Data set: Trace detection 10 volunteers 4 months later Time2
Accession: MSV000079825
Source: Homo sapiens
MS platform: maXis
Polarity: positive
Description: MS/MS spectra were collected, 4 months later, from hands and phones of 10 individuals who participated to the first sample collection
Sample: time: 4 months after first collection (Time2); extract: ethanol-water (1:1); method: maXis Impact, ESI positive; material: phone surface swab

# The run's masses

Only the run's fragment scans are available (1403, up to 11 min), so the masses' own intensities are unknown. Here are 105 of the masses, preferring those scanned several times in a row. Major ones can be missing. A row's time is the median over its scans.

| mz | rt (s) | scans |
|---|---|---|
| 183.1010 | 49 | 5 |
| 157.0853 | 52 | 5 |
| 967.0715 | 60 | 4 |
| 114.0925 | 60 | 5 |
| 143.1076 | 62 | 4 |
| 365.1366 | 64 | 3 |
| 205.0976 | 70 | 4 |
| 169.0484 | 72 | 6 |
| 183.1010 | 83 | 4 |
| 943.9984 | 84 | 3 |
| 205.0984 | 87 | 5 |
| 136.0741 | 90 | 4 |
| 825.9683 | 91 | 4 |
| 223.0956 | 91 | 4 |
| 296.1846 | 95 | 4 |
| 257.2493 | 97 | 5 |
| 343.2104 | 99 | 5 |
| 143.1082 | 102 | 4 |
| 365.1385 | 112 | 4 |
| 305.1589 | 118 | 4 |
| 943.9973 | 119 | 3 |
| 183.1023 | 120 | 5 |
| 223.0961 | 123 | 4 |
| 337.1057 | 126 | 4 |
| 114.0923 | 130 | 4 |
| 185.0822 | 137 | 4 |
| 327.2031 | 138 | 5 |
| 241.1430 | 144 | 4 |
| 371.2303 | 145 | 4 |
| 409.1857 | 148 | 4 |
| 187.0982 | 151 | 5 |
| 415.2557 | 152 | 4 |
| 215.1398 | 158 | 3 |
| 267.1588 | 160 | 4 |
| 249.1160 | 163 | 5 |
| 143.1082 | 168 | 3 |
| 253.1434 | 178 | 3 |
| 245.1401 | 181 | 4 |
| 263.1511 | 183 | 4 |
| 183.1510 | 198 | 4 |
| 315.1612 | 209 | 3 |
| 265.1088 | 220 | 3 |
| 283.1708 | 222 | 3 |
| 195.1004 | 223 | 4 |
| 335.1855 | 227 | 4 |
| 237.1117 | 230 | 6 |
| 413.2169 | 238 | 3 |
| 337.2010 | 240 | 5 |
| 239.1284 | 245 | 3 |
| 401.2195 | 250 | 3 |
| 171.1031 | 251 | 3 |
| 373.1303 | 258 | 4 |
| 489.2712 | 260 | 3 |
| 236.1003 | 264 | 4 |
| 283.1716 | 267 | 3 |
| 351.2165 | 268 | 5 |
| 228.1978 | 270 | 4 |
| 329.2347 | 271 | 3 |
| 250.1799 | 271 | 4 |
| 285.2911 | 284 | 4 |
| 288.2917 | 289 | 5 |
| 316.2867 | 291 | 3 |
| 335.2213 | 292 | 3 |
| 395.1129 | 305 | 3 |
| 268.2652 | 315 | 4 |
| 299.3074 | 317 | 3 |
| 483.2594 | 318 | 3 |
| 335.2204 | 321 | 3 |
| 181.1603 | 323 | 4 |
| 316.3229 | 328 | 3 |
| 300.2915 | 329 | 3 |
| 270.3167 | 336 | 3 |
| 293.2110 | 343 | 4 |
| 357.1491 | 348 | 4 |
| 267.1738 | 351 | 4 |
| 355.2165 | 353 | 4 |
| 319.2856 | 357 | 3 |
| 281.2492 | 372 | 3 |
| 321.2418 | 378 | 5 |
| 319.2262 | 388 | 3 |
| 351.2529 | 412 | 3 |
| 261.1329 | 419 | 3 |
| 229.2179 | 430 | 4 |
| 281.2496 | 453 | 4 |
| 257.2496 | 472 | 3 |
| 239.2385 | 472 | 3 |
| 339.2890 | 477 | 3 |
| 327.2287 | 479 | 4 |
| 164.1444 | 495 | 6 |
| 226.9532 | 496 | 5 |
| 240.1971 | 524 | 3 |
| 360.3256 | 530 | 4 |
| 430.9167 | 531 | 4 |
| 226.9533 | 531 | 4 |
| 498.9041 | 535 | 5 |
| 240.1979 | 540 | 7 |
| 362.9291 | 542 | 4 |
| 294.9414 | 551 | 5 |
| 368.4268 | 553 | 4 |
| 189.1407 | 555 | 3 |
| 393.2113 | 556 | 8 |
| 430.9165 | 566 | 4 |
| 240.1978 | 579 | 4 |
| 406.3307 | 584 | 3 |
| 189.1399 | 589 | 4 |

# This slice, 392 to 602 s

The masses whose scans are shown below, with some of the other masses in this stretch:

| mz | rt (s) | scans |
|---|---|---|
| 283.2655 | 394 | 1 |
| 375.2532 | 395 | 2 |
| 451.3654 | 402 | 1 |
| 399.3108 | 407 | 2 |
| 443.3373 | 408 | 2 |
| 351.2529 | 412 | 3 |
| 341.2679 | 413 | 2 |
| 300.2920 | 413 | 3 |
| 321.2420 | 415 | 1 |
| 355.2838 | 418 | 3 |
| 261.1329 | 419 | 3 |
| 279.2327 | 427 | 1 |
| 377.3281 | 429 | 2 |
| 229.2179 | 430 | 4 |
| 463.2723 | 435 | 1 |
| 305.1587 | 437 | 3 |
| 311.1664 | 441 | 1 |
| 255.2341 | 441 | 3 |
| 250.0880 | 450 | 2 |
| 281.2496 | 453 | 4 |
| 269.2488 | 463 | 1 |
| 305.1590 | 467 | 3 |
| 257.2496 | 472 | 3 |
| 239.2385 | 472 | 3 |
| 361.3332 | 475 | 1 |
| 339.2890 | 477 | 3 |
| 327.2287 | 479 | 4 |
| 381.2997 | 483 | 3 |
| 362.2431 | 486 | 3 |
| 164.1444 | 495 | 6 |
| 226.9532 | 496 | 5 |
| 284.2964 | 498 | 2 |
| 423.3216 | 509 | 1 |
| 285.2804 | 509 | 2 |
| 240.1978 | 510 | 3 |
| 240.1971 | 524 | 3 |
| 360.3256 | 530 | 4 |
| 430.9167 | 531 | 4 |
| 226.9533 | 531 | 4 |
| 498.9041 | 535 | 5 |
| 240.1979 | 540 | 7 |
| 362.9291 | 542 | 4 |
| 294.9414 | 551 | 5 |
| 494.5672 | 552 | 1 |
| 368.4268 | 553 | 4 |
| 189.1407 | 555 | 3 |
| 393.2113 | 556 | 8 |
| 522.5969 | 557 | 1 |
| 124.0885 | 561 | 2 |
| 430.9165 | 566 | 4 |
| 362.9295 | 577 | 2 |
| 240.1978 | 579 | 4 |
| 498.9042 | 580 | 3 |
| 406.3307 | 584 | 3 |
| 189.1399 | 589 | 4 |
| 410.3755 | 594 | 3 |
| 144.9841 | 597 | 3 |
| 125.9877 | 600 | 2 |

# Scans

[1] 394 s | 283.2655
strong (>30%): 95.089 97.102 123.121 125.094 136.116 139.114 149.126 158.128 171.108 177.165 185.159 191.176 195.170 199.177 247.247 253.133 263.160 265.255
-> Tentatively the lipid FA 18:1 (C18H34O2, [M+H]+). Much of the strong signal is not assigned to this ion.

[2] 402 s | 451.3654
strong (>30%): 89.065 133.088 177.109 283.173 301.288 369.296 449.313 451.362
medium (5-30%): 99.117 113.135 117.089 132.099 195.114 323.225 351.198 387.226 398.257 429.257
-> Ion formula probably C24H51O7+. Much of the strong signal is not assigned to this ion.

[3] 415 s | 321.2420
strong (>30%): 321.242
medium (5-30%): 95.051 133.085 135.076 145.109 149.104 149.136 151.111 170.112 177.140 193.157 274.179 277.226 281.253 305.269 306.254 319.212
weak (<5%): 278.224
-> Ion formula probably C20H33O3+.

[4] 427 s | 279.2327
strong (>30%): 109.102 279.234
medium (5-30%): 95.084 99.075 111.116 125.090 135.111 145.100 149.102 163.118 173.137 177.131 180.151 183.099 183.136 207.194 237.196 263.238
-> Ion formula C18H31O2+; adduct and structure open. A better scan would help confirm this.

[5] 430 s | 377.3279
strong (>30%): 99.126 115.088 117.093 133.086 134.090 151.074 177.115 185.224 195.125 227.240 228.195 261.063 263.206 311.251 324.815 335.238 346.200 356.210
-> Ion formula probably C21H45O5+. A better scan would help confirm this. Much of the strong signal is not assigned to this ion.

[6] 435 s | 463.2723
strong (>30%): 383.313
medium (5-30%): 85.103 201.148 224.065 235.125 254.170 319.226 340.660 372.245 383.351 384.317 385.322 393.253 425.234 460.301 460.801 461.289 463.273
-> Ion formula probably C21H44NaO7S+.
Peaks:
85.103 C6H13+
201.148 C11H21O3+
383.313 C21H44NaO4+ (loss of SO3)
463.273 C21H44NaO7S+ precursor
Chance of each structure for C21H44O7S [M+Na]+:
2-[2-(2-pentadecoxyethoxy)ethoxy]ethyl hydrogen sulfate, CCCCCCCCCCCCCCCOCCOCCOCCOS(=O)(=O)O 0.45
not listed 0.55

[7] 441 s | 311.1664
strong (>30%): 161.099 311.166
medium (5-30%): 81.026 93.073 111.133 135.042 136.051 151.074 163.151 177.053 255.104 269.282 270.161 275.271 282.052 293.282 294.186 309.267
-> Ion formula probably C20H23O3+.

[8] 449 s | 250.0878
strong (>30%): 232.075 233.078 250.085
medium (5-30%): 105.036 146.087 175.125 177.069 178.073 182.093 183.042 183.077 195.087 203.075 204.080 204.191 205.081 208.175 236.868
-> C16H12NO2+; most likely C16H11NO2 as [M+H]+. No structure assigned.
Peaks:
177.069 C14H9+ (loss of C2H3NO2)
183.042 C12H7O2+ (loss of C4H5N)
204.080 C15H10N+ (loss of CH2O2)
232.075 C16H10NO+ (loss of H2O)
250.085 C16H12NO2+ precursor

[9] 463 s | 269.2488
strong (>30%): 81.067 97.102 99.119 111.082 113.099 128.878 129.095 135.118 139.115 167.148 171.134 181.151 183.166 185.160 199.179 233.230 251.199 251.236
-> Ion formula probably C17H33O2+. Much of the strong signal is not assigned to this ion.

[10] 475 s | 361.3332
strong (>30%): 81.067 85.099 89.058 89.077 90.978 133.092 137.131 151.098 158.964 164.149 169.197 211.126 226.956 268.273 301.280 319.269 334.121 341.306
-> Ion formula C21H45O4+; adduct and structure open. A better scan would help confirm this. Much of the strong signal is not assigned to this ion.

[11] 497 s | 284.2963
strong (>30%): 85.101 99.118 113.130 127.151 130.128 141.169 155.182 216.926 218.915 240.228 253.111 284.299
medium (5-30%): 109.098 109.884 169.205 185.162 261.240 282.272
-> Ion formula probably C18H38NO+. Much of the strong signal is not assigned to this ion.

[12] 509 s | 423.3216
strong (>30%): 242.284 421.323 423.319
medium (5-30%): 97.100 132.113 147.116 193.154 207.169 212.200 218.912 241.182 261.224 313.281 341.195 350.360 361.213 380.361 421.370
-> Ion formula probably C27H44NaO2+. This ion alone may not settle the call. Much of the strong signal is not assigned to this ion.

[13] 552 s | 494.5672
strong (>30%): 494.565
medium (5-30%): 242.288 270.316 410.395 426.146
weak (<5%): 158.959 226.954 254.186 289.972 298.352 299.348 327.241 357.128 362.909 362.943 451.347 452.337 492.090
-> Ion formula probably C34H72N+.

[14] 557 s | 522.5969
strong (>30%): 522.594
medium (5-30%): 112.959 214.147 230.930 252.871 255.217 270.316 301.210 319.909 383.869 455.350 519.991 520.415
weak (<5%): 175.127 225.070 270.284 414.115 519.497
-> Ion formula probably C36H76N+.

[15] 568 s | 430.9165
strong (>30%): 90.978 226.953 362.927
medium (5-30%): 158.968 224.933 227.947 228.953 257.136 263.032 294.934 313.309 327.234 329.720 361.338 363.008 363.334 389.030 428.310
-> Likely salt cluster ion. A better scan would help confirm this.

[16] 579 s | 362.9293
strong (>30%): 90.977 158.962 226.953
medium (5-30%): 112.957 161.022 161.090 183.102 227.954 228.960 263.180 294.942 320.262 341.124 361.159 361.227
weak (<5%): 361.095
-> Likely salt cluster ion. A better scan would help confirm this.

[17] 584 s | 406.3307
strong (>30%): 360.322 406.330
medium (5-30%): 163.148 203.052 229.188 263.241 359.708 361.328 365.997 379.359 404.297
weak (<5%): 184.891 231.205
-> Ion formula probably C25H44NO3+. A better scan would help confirm this.

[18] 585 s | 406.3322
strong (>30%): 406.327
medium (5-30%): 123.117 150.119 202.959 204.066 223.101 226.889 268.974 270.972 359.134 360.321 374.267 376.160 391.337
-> Ion formula probably C25H44NO3+. A better scan would help confirm this.

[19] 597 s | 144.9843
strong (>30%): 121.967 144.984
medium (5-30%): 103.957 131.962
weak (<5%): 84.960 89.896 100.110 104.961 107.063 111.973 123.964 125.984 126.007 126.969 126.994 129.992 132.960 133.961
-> Likely inorganic or metal-containing ion. A better scan would help confirm this.

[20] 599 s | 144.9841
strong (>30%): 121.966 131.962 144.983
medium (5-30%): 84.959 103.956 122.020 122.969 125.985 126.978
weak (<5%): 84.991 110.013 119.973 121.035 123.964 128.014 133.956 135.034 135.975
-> Likely inorganic or metal-containing ion.

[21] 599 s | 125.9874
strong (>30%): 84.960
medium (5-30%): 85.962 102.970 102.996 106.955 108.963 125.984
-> Likely inorganic or metal-containing ion.

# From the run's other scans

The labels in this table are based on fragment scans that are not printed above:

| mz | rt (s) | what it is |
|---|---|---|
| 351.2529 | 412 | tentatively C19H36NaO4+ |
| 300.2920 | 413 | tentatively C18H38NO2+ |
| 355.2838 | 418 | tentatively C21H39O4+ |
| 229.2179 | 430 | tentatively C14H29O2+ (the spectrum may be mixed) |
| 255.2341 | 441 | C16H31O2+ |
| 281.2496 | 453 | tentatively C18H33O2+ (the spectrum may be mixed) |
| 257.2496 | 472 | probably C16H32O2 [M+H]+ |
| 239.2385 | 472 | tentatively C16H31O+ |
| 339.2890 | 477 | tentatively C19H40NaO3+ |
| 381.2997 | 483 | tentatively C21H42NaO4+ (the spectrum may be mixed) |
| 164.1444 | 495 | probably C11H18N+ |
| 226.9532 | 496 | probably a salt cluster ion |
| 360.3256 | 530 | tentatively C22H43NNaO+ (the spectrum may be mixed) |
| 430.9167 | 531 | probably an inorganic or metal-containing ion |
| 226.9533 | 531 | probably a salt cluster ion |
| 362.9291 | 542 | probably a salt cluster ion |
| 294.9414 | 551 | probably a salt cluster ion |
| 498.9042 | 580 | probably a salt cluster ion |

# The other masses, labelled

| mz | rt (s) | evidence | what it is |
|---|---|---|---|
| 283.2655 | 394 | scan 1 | tentatively FA 18:1, C18H34O2 [M+H]+ (the spectrum may be mixed) |
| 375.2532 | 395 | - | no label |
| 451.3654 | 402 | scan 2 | tentatively C24H51O7+ (the spectrum may be mixed) |
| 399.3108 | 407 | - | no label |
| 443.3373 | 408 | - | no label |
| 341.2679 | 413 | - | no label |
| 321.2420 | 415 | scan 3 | tentatively C20H33O3+ |
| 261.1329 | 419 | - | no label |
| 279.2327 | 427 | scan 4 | probably C18H31O2+ |
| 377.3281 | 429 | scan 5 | tentatively C21H45O5+ (the spectrum may be mixed) |
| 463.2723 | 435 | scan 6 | tentatively C21H44NaO7S+ |
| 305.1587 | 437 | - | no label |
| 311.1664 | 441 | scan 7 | tentatively C20H23O3+ |
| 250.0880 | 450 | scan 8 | probably C16H11NO2 [M+H]+ |
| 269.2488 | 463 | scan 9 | tentatively C17H33O2+ (the spectrum may be mixed) |
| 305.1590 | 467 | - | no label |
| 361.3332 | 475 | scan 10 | probably C21H45O4+ (the spectrum may be mixed) |
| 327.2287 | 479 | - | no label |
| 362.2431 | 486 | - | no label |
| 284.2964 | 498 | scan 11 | tentatively C18H38NO+ (the spectrum may be mixed) |
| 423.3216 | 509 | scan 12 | tentatively C27H44NaO2+ (the spectrum may be mixed) |
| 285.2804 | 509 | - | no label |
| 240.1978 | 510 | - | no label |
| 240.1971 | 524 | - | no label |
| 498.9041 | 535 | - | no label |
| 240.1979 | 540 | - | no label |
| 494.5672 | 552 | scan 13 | tentatively C34H72N+ |
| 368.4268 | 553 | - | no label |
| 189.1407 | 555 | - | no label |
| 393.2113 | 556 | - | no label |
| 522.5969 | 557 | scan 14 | tentatively C36H76N+ |
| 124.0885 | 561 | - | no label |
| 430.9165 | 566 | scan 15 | probably a salt cluster ion |
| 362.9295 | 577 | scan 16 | probably a salt cluster ion |
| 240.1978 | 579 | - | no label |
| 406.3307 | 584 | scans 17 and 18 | tentatively C25H44NO3+ |
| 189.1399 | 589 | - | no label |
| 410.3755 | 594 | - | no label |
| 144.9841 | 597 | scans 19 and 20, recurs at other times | probably an inorganic or metal-containing ion (perhaps background, or a peak's tail) |
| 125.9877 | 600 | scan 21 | probably an inorganic or metal-containing ion |